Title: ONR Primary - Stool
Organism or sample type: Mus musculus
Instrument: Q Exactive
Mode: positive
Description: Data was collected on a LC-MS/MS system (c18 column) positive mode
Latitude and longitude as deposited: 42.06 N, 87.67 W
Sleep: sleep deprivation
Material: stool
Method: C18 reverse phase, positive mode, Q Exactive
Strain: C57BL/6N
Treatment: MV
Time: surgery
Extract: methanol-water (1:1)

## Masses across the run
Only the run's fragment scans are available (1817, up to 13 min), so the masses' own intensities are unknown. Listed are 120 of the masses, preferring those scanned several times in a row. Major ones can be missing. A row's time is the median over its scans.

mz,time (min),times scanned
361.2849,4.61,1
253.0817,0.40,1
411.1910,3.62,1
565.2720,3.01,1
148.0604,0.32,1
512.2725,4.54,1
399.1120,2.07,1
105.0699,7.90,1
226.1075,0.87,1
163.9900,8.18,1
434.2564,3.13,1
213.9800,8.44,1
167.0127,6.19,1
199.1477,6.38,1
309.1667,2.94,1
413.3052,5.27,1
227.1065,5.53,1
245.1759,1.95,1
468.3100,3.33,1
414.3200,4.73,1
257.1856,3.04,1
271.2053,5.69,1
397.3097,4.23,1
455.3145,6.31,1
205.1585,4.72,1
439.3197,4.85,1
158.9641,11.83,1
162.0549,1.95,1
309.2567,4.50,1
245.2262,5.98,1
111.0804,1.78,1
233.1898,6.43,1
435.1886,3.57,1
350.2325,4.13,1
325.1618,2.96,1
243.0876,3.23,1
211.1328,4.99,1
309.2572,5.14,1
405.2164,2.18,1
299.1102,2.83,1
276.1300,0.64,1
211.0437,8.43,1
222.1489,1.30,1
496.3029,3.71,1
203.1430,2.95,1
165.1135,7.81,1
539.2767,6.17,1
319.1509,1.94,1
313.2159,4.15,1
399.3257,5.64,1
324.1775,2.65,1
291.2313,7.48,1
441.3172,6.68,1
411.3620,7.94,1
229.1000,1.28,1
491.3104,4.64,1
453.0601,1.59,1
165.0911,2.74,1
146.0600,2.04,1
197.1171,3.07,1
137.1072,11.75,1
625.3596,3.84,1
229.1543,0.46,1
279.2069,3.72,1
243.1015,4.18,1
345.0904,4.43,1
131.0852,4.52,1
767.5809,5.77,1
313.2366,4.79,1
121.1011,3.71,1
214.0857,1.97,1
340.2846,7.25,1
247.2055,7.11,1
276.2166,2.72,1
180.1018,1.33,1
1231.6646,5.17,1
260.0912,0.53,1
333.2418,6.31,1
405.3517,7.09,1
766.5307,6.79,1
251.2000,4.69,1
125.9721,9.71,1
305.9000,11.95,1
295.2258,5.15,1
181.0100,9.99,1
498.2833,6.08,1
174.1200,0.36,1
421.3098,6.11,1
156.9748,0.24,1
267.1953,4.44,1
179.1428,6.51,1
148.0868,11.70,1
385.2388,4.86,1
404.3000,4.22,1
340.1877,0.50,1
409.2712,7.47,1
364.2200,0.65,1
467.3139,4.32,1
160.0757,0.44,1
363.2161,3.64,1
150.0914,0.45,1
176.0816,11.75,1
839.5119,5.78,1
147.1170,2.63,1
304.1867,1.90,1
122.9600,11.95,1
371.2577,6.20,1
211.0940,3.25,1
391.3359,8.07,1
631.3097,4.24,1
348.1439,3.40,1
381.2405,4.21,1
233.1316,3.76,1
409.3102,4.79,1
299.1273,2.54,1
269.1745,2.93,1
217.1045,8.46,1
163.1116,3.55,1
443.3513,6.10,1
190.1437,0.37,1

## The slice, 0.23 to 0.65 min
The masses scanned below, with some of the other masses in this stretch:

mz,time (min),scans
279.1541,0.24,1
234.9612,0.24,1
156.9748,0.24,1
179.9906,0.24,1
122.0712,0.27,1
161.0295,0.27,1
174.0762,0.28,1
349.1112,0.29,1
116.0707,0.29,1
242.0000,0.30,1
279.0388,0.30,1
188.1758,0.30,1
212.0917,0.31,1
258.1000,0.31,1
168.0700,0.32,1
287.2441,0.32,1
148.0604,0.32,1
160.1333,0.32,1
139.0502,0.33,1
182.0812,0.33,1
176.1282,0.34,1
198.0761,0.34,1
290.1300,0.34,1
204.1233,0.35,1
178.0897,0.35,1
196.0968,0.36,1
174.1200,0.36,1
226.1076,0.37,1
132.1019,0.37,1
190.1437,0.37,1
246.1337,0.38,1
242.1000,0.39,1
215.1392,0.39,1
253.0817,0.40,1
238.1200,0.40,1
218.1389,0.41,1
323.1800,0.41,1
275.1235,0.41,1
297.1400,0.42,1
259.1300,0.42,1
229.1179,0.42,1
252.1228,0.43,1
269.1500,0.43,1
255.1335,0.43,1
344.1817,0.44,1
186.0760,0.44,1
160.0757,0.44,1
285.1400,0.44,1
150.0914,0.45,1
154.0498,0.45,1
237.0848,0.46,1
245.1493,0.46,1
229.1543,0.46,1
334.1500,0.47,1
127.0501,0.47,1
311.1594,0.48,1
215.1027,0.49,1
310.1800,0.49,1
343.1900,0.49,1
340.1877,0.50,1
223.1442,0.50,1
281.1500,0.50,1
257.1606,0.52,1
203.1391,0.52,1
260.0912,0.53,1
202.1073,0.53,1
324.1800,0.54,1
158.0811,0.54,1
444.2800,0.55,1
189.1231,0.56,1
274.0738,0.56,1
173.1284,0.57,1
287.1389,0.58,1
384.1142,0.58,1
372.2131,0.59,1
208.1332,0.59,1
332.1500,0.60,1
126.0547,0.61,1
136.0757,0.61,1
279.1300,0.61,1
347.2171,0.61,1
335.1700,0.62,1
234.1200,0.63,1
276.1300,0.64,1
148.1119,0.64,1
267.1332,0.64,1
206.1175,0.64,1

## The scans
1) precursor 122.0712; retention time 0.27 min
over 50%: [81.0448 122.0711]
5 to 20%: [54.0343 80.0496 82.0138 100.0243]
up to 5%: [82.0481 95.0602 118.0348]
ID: The ion is C6H8N3+.
Peak formulas, by exact mass:
  122.0711 = C6H8N3+ (precursor)
  81.0448 = C4H5N2+
  80.0496 = C5H6N+
  54.0343 = C3H4N+

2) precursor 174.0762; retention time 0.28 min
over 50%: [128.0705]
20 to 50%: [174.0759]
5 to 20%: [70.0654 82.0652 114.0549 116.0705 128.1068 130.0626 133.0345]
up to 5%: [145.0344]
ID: C7H12NO4+; most likely C7H11NO4 as [M+H]+. No structure assigned. Likely class: Carboxylic acids and derivatives.
Structure candidates for C7H11NO4 [M+H]+, most likely first:
  2,6-Piperidinedicarboxylic acid, O=C(O)C1CCCC(C(=O)O)N1, p=0.14
  not listed, p=0.86
Peak formulas, by exact mass:
  174.0759 = C7H12NO4+ (precursor)
  128.0705 = C6H10NO2+
  116.0705 = C5H10NO2+
  114.0549 = C5H8NO2+
  82.0652 = C5H8N+
  70.0654 = C4H8N+

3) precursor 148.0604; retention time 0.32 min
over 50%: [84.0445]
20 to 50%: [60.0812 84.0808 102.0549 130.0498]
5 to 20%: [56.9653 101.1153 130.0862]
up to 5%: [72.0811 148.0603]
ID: Formula C5H9NO4, ion [M+H]+. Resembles glutamic acid (NC(CCC(=O)O)C(=O)O) but not peak for peak; possibly an isomer. Belongs to Organic acids and derivatives / Carboxylic acids and derivatives.
Peak formulas, by exact mass:
  148.0603 = C5H10NO4+ (precursor)
  130.0498 = C5H8NO3+
  102.0549 = C4H8NO2+
  84.0445 = C4H6NO+

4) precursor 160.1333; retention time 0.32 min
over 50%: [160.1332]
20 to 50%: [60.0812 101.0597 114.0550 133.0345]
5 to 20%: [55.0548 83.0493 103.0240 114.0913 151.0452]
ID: The ion is C8H18NO2+.
Peak formulas, by exact mass:
  160.1332 = C8H18NO2+ (precursor)
  114.0913 = C6H12NO+
  101.0597 = C5H9O2+
  83.0493 = C5H7O+
  60.0812 = C3H10N+
  55.0548 = C4H7+

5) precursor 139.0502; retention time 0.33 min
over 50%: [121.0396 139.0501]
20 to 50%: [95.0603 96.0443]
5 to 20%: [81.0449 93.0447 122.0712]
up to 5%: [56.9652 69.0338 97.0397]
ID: Tentative: Urocanic acid (C6H6N2O2, [M+H]+), C(=CC(=O)O)c1c[nH]cn1, or a close isomer. (Azoles).
Peak formulas, by exact mass:
  139.0501 = C6H7N2O2+ (precursor)
  121.0396 = C6H5N2O+
  97.0397 = C4H5N2O+
  95.0603 = C5H7N2+
  93.0447 = C5H5N2+

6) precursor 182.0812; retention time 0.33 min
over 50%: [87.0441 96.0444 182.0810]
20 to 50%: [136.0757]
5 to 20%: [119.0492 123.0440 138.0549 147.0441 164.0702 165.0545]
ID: The ion is C9H12NO3+.
Peak formulas, by exact mass:
  182.0810 = C9H12NO3+ (precursor)
  165.0545 = C9H9O3+
  164.0702 = C9H10NO2+
  147.0441 = C9H7O2+
  138.0549 = C7H8NO2+
  136.0757 = C8H10NO+
  123.0440 = C7H7O2+
  119.0492 = C8H7O+
  96.0444 = C5H6NO+
  87.0441 = C4H7O2+

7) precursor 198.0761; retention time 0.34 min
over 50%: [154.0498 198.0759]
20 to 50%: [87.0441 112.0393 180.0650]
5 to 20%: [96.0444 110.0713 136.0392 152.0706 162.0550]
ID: The ion is C9H12NO4+.
Structure candidates for C9H11NO4 [M+H]+, most likely first:
  CC(O)C1C(=O)N2C(C(=O)O)=CCC12, p=0.37
  not listed, p=0.63
Peak formulas, by exact mass:
  198.0759 = C9H12NO4+ (precursor)
  180.0650 = C9H10NO3+
  162.0550 = C9H8NO2+
  154.0498 = C7H8NO3+
  152.0706 = C8H10NO2+
  136.0392 = C7H6NO2+
  112.0393 = C5H6NO2+
  96.0444 = C5H6NO+
  87.0441 = C4H7O2+

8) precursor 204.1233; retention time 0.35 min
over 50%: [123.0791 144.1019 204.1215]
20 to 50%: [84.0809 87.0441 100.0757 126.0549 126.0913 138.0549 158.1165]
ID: The ion is C9H18NO4+. Likely class: Carboxylic acids and derivatives.
Peak formulas, by exact mass:
  204.1215 = C9H18NO4+ (precursor)
  158.1165 = C8H16NO2+
  144.1019 = C7H14NO2+
  138.0549 = C7H8NO2+
  126.0913 = C7H12NO+
  126.0549 = C6H8NO2+
  100.0757 = C5H10NO+
  87.0441 = C4H7O2+
  84.0809 = C5H10N+

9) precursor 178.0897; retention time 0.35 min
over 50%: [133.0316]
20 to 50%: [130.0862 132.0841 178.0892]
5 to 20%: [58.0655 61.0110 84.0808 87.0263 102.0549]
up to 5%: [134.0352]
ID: C7H16NO2S+; most likely C7H15NO2S as [M+H]+. No structure assigned. Likely class: Carboxylic acids and derivatives.
Structure candidates for C7H15NO2S [M+H]+, most likely first:
  2-(dimethylamino)-4-methylsulfanylbutanoic acid, CSCCC(C(=O)O)N(C)C, p=0.35
  2-(ethylamino)-4-methylsulfanylbutanoic acid, CCNC(CCSC)C(=O)O, p=0.06
  not listed, p=0.59
Peak formulas, by exact mass:
  178.0892 = C7H16NO2S+ (precursor)
  133.0316 = C5H9O2S+
  132.0841 = C6H14NS+
  130.0862 = C6H12NO2+
  102.0549 = C4H8NO2+
  87.0263 = C4H7S+
  84.0808 = C5H10N+
  61.0110 = C2H5S+
  58.0655 = C3H8N+

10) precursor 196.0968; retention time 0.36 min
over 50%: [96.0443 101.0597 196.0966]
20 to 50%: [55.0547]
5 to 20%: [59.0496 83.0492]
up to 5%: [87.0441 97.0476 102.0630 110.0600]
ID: The ion is C10H14NO3+.
Structure candidates for C10H13NO3 [M+H]+, most likely first:
  5-(4-oxo-1-pyridinyl)pentanoic acid, O=C(O)CCCCn1ccc(=O)cc1, p=0.14
  O=C([O-])CCCC[n+]1cccc(O)c1 (in silico), p=0.03
  not listed, p=0.83
Peak formulas, by exact mass:
  196.0966 = C10H14NO3+ (precursor)
  101.0597 = C5H9O2+
  96.0443 = C5H6NO+
  83.0492 = C5H7O+
  59.0496 = C3H7O+
  55.0547 = C4H7+

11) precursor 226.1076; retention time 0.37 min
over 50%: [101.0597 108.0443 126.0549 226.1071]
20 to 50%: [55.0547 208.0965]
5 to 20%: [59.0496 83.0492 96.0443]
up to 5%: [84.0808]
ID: C11H16NO4+; most likely C11H15NO4 as [M+H]+. No structure assigned.
Peak formulas, by exact mass:
  226.1071 = C11H16NO4+ (precursor)
  208.0965 = C11H14NO3+
  126.0549 = C6H8NO2+
  108.0443 = C6H6NO+
  101.0597 = C5H9O2+
  96.0443 = C5H6NO+
  84.0808 = C5H10N+
  83.0492 = C5H7O+
  59.0496 = C3H7O+
  55.0547 = C4H7+

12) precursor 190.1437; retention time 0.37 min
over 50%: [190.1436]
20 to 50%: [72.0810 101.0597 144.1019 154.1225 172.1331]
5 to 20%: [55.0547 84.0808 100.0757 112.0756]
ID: C9H20NO3+; most likely C9H19NO3 as [M+H]+. No structure assigned.
Structure candidates for C9H19NO3 [M+H]+, most likely first:
  CC(O)C(C)NCCCCC(=O)O (in silico), p=0.08
  5-(4-hydroxybutylamino)pentanoic acid, O=C(O)CCCCNCCCCO, p=0.07
  not listed, p=0.85
Peak formulas, by exact mass:
  190.1436 = C9H20NO3+ (precursor)
  172.1331 = C9H18NO2+
  154.1225 = C9H16NO+
  144.1019 = C7H14NO2+
  112.0756 = C6H10NO+
  101.0597 = C5H9O2+
  100.0757 = C5H10NO+
  84.0808 = C5H10N+
  72.0810 = C4H10N+
  55.0547 = C4H7+

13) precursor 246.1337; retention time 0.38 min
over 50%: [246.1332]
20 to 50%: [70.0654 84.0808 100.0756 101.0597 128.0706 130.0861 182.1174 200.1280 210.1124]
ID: Ion formula probably C11H20NO5+.
Peak formulas, by exact mass:
  246.1332 = C11H20NO5+ (precursor)
  210.1124 = C11H16NO3+
  200.1280 = C10H18NO3+
  182.1174 = C10H16NO2+
  130.0861 = C6H12NO2+
  128.0706 = C6H10NO2+
  101.0597 = C5H9O2+
  100.0756 = C5H10NO+
  84.0808 = C5H10N+
  70.0654 = C4H8N+

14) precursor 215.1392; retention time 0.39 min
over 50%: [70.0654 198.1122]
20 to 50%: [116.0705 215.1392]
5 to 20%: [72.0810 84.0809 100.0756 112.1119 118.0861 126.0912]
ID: C10H19N2O3+; most likely C10H18N2O3 as [M+H]+. No structure assigned. Likely class: Carboxylic acids and derivatives.
Structure candidates for C10H18N2O3 [M+H]+, most likely first:
  1-(5-aminopentanoyl)pyrrolidine-2-carboxylic acid, NCCCCC(=O)N1CCCC1C(=O)O (in silico), p=0.19
  not listed, p=0.81
Peak formulas, by exact mass:
  215.1392 = C10H19N2O3+ (precursor)
  198.1122 = C10H16NO3+
  126.0912 = C7H12NO+
  118.0861 = C5H12NO2+
  116.0705 = C5H10NO2+
  112.1119 = C7H14N+
  100.0756 = C5H10NO+
  84.0809 = C5H10N+
  72.0810 = C4H10N+
  70.0654 = C4H8N+

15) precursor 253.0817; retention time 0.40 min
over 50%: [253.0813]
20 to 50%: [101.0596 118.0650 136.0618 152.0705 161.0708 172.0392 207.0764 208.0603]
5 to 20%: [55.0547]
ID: C11H13N2O5+; most likely C11H12N2O5 as [M+H]+. No structure assigned.
Structure candidates for C11H12N2O5 [M+H]+, most likely first:
  2-[(2-aminobenzoyl)amino]butanedioic acid, Nc1ccccc1C(=O)NC(CC(=O)O)C(=O)O, p=0.10
  not listed, p=0.90
Peak formulas, by exact mass:
  253.0813 = C11H13N2O5+ (precursor)
  208.0603 = C10H10NO4+
  207.0764 = C10H11N2O3+
  172.0392 = C10H6NO2+
  161.0708 = C9H9N2O+
  152.0705 = C8H10NO2+
  118.0650 = C8H8N+
  101.0596 = C5H9O2+
  55.0547 = C4H7+

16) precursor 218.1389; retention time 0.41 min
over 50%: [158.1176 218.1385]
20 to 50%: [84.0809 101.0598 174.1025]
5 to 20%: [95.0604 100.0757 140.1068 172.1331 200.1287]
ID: The ion is C10H20NO4+. Likely class: Carboxylic acids and derivatives.
Peak formulas, by exact mass:
  218.1385 = C10H20NO4+ (precursor)
  200.1287 = C10H18NO3+
  172.1331 = C9H18NO2+
  158.1176 = C8H16NO2+
  140.1068 = C8H14NO+
  101.0598 = C5H9O2+
  100.0757 = C5H10NO+
  84.0809 = C5H10N+

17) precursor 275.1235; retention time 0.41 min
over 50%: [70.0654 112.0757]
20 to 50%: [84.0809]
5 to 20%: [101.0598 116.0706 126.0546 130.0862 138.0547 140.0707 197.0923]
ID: C11H19N2O6+; most likely C11H18N2O6 as [M+H]+. No structure assigned. Likely class: Carboxylic acids and derivatives.
Structure candidates for C11H18N2O6 [M+H]+, most likely first:
  CC(=O)NCCCC(NC(=O)CCC(=O)O)C(=O)O (in silico), p=0.09
  CC(=O)NC(CCCNC(=O)CCC(=O)O)C(=O)O (in silico), p=0.06
  not listed, p=0.85
Peak formulas, by exact mass:
  197.0923 = C9H13N2O3+
  140.0707 = C7H10NO2+
  138.0547 = C7H8NO2+
  130.0862 = C6H12NO2+
  126.0546 = C6H8NO2+
  116.0706 = C5H10NO2+
  112.0757 = C6H10NO+
  101.0598 = C5H9O2+
  84.0809 = C5H10N+
  70.0654 = C4H8N+

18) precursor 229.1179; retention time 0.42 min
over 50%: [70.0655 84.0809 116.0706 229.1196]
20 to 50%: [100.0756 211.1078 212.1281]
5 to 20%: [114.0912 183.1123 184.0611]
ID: The ion is C10H17N2O4+. Likely class: Carboxylic acids and derivatives.
Peak formulas, by exact mass:
  229.1196 = C10H17N2O4+ (precursor)
  211.1078 = C10H15N2O3+
  184.0611 = C8H10NO4+
  183.1123 = C9H15N2O2+
  116.0706 = C5H10NO2+
  114.0912 = C6H12NO+
  100.0756 = C5H10NO+
  84.0809 = C5H10N+
  70.0655 = C4H8N+

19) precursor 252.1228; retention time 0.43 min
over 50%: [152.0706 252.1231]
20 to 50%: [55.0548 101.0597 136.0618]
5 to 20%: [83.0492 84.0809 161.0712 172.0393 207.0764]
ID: The ion is C13H18NO4+.
Peak formulas, by exact mass:
  252.1231 = C13H18NO4+ (precursor)
  172.0393 = C10H6NO2+
  152.0706 = C8H10NO2+
  101.0597 = C5H9O2+
  84.0809 = C5H10N+
  83.0492 = C5H7O+
  55.0548 = C4H7+

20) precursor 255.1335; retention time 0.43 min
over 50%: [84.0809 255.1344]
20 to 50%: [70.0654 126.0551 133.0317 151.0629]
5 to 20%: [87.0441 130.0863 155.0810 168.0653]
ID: C12H19N2O4+; most likely C12H18N2O4 as [M+H]+. No structure assigned. Likely class: Carboxylic acids and derivatives.
Structure candidates for C12H18N2O4 [M+H]+, most likely first:
  Pyridosine, Cc1cc(=O)c(O)cn1CCCCC(N)C(=O)O, p=0.17
  Furosine, NC(CCCCNCC(=O)c1ccco1)C(=O)O, p=0.07
  Cc1c(O)c(=O)ccn1CCCCC(N)C(=O)O, p=0.04
  not listed, p=0.72
Peak formulas, by exact mass:
  255.1344 = C12H19N2O4+ (precursor)
  168.0653 = C8H10NO3+
  155.0810 = C7H11N2O2+
  151.0629 = C8H9NO2+•
  130.0863 = C6H12NO2+
  126.0551 = C6H8NO2+
  87.0441 = C4H7O2+
  84.0809 = C5H10N+
  70.0654 = C4H8N+

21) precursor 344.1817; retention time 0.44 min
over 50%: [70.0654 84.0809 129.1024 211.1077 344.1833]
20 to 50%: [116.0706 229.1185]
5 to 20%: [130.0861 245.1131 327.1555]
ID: C15H26N3O6+; most likely C15H25N3O6 as [M+H]+. No structure assigned.
Peak formulas, by exact mass:
  344.1833 = C15H26N3O6+ (precursor)
  327.1555 = C15H23N2O6+
  245.1131 = C10H17N2O5+
  229.1185 = C10H17N2O4+
  211.1077 = C10H15N2O3+
  130.0861 = C6H12NO2+
  129.1024 = C6H13N2O+
  116.0706 = C5H10NO2+
  84.0809 = C5H10N+
  70.0654 = C4H8N+

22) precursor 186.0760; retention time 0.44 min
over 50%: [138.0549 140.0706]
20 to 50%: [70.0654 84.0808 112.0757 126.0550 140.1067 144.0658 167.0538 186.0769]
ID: The ion is C8H12NO4+.
Structure candidates, most likely first:
  N-acetylglucosamine, CC(=O)NC1C(O)OC(CO)C(O)C1O as [M+H-2H2O]+, p=0.27
  CC(=O)NC1=CC(O)C(CO)OC1O as [M+H-H2O]+, p=0.07
  CC(=O)NC1C2OCC(O2)C(O)C1O as [M+H-H2O]+, p=0.06
  N-Acetyl-D-Mannosamine, CC(=O)NC(C=O)C(O)C(O)C(O)CO as [M+H-2H2O]+, p=0.05
  CC(=O)NC1C(O)OC2COC1C2O as [M+H-H2O]+, p=0.03
  not listed, p=0.52
Peak formulas, by exact mass:
  186.0769 = C8H12NO4+ (precursor)
  144.0658 = C6H10NO3+
  140.0706 = C7H10NO2+
  138.0549 = C7H8NO2+
  126.0550 = C6H8NO2+
  112.0757 = C6H10NO+
  84.0808 = C5H10N+
  70.0654 = C4H8N+

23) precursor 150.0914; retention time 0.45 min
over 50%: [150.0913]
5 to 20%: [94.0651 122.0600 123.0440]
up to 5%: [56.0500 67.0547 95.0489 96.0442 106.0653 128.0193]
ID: The ion is C9H12NO+.
Peak formulas, by exact mass:
  150.0913 = C9H12NO+ (precursor)
  122.0600 = C7H8NO+
  106.0653 = C7H8N+
  96.0442 = C5H6NO+
  95.0489 = C6H7O+
  94.0651 = C6H8N+
  67.0547 = C5H7+
  56.0500 = C3H6N+

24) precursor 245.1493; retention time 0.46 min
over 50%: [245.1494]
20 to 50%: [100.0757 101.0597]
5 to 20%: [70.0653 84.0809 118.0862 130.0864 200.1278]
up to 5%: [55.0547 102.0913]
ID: The ion is C11H21N2O4+. Likely class: Carboxylic acids and derivatives.
Peak formulas, by exact mass:
  245.1494 = C11H21N2O4+ (precursor)
  200.1278 = C10H18NO3+
  130.0864 = C6H12NO2+
  118.0862 = C5H12NO2+
  102.0913 = C5H12NO+
  101.0597 = C5H9O2+
  100.0757 = C5H10NO+
  84.0809 = C5H10N+
  70.0653 = C4H8N+
  55.0547 = C4H7+

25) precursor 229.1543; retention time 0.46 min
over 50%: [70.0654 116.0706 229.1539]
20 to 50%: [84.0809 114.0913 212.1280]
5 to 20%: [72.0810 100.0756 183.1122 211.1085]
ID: C11H21N2O3+; most likely C11H20N2O3 as [M+H]+. No structure assigned. Likely class: Carboxylic acids and derivatives.
Structure candidates for C11H20N2O3 [M+H]+, most likely first:
  1-(6-aminohexanoyl)pyrrolidine-2-carboxylic acid, NCCCCCC(=O)N1CCCC1C(=O)O (in silico), p=0.19
  not listed, p=0.81
Peak formulas, by exact mass:
  229.1539 = C11H21N2O3+ (precursor)
  212.1280 = C11H18NO3+
  183.1122 = C9H15N2O2+
  116.0706 = C5H10NO2+
  114.0913 = C6H12NO+
  100.0756 = C5H10NO+
  84.0809 = C5H10N+
  72.0810 = C4H10N+
  70.0654 = C4H8N+

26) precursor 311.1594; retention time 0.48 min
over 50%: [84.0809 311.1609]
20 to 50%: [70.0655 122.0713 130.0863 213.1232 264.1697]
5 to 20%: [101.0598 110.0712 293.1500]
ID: C15H23N2O5+; most likely C15H22N2O5 as [M+H]+. No structure assigned.
Structure candidates for C15H22N2O5 [M+H]+, most likely first:
  NCCCCC(NC(Cc1ccc(O)cc1)C(=O)O)C(=O)O, p=0.45
  NC(CCCCNC(Cc1ccc(O)cc1)C(=O)O)C(=O)O, p=0.20
  not listed, p=0.35
Peak formulas, by exact mass:
  311.1609 = C15H23N2O5+ (precursor)
  293.1500 = C15H21N2O4+
  213.1232 = C10H17N2O3+
  130.0863 = C6H12NO2+
  101.0598 = C5H9O2+
  84.0809 = C5H10N+
  70.0655 = C4H8N+

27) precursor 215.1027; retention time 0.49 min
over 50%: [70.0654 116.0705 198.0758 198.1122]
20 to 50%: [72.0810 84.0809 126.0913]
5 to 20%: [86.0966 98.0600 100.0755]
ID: C9H15N2O4+; most likely C9H14N2O4 as [M+H]+. No structure assigned. Likely class: Carboxylic acids and derivatives.
Structure candidates for C9H14N2O4 [M+H]+, most likely first:
  NC(=O)CCC(=O)N1CCCC1C(=O)O (in silico), p=0.16
  not listed, p=0.84
Peak formulas, by exact mass:
  198.0758 = C9H12NO4+
  126.0913 = C7H12NO+
  116.0705 = C5H10NO2+
  100.0755 = C5H10NO+
  98.0600 = C5H8NO+
  86.0966 = C5H12N+
  84.0809 = C5H10N+
  72.0810 = C4H10N+
  70.0654 = C4H8N+

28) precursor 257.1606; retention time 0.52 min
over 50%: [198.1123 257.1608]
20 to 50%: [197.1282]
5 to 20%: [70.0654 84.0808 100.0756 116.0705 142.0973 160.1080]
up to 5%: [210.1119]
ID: C11H21N4O3+; most likely C11H20N4O3 as [M+H]+. No structure assigned. Likely class: Carboxylic acids and derivatives.
Structure candidates for C11H20N4O3 [M+H]+, most likely first:
  N=C(N)NCCCCC(=O)N1CCCC1C(=O)O (in silico), p=0.20
  not listed, p=0.80
Peak formulas, by exact mass:
  257.1608 = C11H21N4O3+ (precursor)
  198.1123 = C10H16NO3+
  197.1282 = C10H17N2O2+
  160.1080 = C6H14N3O2+
  142.0973 = C6H12N3O+
  116.0705 = C5H10NO2+
  100.0756 = C5H10NO+
  84.0808 = C5H10N+
  70.0654 = C4H8N+

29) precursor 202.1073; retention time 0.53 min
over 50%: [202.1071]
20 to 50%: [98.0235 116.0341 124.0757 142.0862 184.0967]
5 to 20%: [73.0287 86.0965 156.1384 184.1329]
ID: The ion is C9H16NO4+. Likely class: Organooxygen compounds.
Peak formulas, by exact mass:
  202.1071 = C9H16NO4+ (precursor)
  184.0967 = C9H14NO3+
  142.0862 = C7H12NO2+
  124.0757 = C7H10NO+
  116.0341 = C4H6NO3+
  98.0235 = C4H4NO2+
  86.0965 = C5H12N+
  73.0287 = C3H5O2+

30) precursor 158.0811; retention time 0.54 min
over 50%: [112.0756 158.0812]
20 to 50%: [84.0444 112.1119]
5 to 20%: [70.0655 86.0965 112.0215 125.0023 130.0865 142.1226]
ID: The ion is C7H12NO3+. Likely class: Carboxylic acids and derivatives.
Structure candidates, most likely first:
  2-(ethylamino)pentanedioic acid, CCNC(CCC(=O)O)C(=O)O as [M+H-H2O]+, p=0.10
  1-ethyl-5-oxopyrrolidine-2-carboxylic acid, CCN1C(=O)CCC1C(=O)O as [M+H]+, p=0.06
  not listed, p=0.84
Peak formulas, by exact mass:
  158.0812 = C7H12NO3+ (precursor)
  130.0865 = C6H12NO2+
  112.0756 = C6H10NO+
  86.0965 = C5H12N+
  84.0444 = C4H6NO+
  70.0655 = C4H8N+

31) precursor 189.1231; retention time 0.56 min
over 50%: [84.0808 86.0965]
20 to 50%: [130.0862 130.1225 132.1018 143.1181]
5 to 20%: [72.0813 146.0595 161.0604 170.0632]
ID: The ion is C8H17N2O3+. Likely class: Carboxylic acids and derivatives.
Peak formulas, by exact mass:
  143.1181 = C7H15N2O+
  132.1018 = C6H14NO2+
  130.1225 = C7H16NO+
  130.0862 = C6H12NO2+
  86.0965 = C5H12N+
  84.0808 = C5H10N+
  72.0813 = C4H10N+

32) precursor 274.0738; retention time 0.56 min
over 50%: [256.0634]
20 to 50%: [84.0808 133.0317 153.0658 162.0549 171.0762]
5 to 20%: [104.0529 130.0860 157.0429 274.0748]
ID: C11H16NO5S+; most likely C11H15NO5S as [M+H]+. No structure assigned. Likely class: Carboxylic acids and derivatives.
Structure candidates for C11H15NO5S [M+H]+, most likely first:
  CSCCC(NC(=O)c1ccc(CO)o1)C(=O)O (in silico), p=0.16
  not listed, p=0.84
Peak formulas, by exact mass:
  274.0748 = C11H16NO5S+ (precursor)
  256.0634 = C11H14NO4S+
  162.0549 = C9H8NO2+
  133.0317 = C5H9O2S+
  130.0860 = C6H12NO2+
  104.0529 = C4H10NS+
  84.0808 = C5H10N+

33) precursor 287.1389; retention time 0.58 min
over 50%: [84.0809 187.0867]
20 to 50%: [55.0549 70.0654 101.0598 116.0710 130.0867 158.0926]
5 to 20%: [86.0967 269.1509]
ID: Ranked ion formulas (unconfirmed): C16H19N2O3+, score 0.64. Top candidate: [M+H]+ of C16H18N2O3. Under C16H19N2O3+: assigned product ions: 187.0867 C11H11N2O+, 130.0867 C6H12NO2+, 116.0710 C5H10NO2+, 101.0598 C5H9O2+, 86.0967 C5H12N+, 84.0809 C5H10N+, 70.0654 C4H8N+, 55.0549 C4H7+.

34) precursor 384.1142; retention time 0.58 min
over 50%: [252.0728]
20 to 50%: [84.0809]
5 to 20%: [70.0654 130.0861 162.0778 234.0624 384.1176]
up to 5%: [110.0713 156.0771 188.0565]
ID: [M+H]+ of C14H17N5O8. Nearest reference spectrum S-N6-succinyladenosine, O=C(O)CC(Nc1ncnc2c1ncn2C1OC(CO)C(O)C1O)C(=O)O; the fit is partial, so an isomer is as likely. Belongs to Nucleosides, nucleotides, and analogues > Purine nucleosides.
Peak formulas, by exact mass:
  384.1176 = C14H18N5O8+ (precursor)
  252.0728 = C9H10N5O4+
  234.0624 = C9H8N5O3+
  188.0565 = C8H6N5O+
  162.0778 = C7H8N5+

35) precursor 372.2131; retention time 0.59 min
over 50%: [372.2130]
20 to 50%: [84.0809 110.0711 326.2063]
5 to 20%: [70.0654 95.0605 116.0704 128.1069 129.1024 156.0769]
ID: The ion is C17H30N3O6+. Likely class: Carboxylic acids and derivatives.
Peak formulas, by exact mass:
  372.2130 = C17H30N3O6+ (precursor)
  326.2063 = C16H28N3O4+
  156.0769 = C6H10N3O2+
  129.1024 = C6H13N2O+
  128.1069 = C7H14NO+
  116.0704 = C5H10NO2+
  110.0711 = C5H8N3+
  95.0605 = C5H7N2+
  84.0809 = C5H10N+
  70.0654 = C4H8N+

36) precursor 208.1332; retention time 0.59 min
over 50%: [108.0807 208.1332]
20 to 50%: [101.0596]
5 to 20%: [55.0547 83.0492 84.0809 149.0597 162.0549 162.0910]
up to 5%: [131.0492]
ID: The ion is C12H18NO2+.
Peak formulas, by exact mass:
  208.1332 = C12H18NO2+ (precursor)
  162.0910 = C10H12NO+
  149.0597 = C9H9O2+
  131.0492 = C9H7O+
  108.0807 = C7H10N+
  101.0596 = C5H9O2+
  84.0809 = C5H10N+
  83.0492 = C5H7O+
  55.0547 = C4H7+

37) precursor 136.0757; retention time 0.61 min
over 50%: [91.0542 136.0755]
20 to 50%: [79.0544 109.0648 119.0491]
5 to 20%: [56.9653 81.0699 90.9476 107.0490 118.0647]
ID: The ion is C8H10NO+. Possibly formed in the source.
Peak formulas, by exact mass:
  136.0755 = C8H10NO+ (precursor)
  119.0491 = C8H7O+
  118.0647 = C8H8N+
  109.0648 = C7H9O+
  107.0490 = C7H7O+
  91.0542 = C7H7+
  81.0699 = C6H9+
  79.0544 = C6H7+

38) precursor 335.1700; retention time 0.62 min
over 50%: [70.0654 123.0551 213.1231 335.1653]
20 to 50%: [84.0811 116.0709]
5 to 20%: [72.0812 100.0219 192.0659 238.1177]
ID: Fragments with one fitting formula: 123.0551 C6H7N2O+, 116.0709 C5H10NO2+, 84.0811 C5H10N+, 72.0812 C4H10N+, 70.0654 C4H8N+. Often a marker: 84.0811 (lysine or pipecolate immonium), 70.0654 (proline immonium); isomers are possible. Ranked ion formulas (unconfirmed): C16H23N4O4+, score 0.08.

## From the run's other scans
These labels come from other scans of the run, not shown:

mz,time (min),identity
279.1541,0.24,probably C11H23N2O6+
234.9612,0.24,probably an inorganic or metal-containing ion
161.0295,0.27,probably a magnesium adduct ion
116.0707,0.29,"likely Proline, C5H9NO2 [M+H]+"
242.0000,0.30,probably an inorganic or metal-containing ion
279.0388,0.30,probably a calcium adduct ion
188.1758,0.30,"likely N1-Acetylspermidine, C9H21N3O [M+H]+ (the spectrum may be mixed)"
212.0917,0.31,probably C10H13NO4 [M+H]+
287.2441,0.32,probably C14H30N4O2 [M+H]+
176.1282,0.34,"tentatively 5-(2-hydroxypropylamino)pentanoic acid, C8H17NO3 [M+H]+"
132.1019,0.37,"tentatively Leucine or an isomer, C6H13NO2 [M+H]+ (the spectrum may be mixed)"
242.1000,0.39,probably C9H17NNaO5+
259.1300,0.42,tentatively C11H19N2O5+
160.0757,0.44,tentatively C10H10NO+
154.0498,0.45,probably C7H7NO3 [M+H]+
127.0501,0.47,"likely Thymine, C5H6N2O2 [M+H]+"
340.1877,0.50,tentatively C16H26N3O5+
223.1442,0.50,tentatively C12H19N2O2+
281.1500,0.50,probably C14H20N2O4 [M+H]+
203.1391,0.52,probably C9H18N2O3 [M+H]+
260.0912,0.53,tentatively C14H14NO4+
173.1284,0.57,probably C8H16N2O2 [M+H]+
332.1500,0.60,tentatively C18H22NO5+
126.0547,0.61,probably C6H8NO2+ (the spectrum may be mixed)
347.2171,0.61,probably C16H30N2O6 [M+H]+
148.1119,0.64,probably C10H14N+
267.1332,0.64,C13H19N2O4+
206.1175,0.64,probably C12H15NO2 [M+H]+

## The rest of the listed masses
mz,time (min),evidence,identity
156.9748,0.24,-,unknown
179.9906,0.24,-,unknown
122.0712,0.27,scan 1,C6H8N3+
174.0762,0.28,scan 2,probably C7H11NO4 [M+H]+
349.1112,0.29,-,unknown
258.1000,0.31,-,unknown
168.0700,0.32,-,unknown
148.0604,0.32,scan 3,"tentatively glutamic acid or an isomer, C5H9NO4 [M+H]+"
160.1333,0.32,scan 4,C8H18NO2+
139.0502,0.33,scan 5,"tentatively Urocanic acid or an isomer, C6H6N2O2 [M+H]+"
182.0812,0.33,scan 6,C9H12NO3+
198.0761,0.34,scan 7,C9H12NO4+
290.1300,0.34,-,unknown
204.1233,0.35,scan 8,C9H18NO4+
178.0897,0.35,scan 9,probably C7H15NO2S [M+H]+
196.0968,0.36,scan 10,C10H14NO3+
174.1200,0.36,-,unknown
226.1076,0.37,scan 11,probably C11H15NO4 [M+H]+
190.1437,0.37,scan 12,probably C9H19NO3 [M+H]+
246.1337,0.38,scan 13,tentatively C11H20NO5+
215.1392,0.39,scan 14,probably C10H18N2O3 [M+H]+
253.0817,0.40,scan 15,probably C11H12N2O5 [M+H]+
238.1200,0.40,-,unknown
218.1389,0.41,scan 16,C10H20NO4+
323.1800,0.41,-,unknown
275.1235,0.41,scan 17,probably C11H18N2O6 [M+H]+
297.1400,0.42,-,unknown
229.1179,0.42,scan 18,C10H17N2O4+
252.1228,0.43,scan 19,C13H18NO4+
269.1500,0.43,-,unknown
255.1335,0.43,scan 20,probably C12H18N2O4 [M+H]+
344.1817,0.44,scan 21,probably C15H25N3O6 [M+H]+
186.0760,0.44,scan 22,C8H12NO4+
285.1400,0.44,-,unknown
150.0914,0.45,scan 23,C9H12NO+
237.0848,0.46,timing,probably [M+Na]+ of the molecule that gives 215.1027 (C9H14N2O4)
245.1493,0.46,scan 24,C11H21N2O4+
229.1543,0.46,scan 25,probably C11H20N2O3 [M+H]+
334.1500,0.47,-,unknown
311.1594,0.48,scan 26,probably C15H22N2O5 [M+H]+
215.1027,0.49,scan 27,probably C9H14N2O4 [M+H]+
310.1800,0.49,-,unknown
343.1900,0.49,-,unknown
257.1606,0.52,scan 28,probably C11H20N4O3 [M+H]+
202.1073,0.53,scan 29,C9H16NO4+
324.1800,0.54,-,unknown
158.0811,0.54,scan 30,C7H12NO3+
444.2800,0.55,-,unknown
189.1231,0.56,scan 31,C8H17N2O3+
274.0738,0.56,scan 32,probably C11H15NO5S [M+H]+
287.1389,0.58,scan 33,unknown
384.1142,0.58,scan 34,"tentatively S-N6-succinyladenosine or an isomer, C14H17N5O8 [M+H]+"
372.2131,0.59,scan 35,C17H30N3O6+
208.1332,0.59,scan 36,C12H18NO2+
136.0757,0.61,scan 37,C8H10NO+
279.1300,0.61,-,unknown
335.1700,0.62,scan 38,unknown
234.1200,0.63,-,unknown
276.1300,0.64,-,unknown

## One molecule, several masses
- At 0.49 min, 2 masses probably come from one molecule, C9H14N2O4: 215.1027 [M+H]+ and 237.0848 [M+Na]+.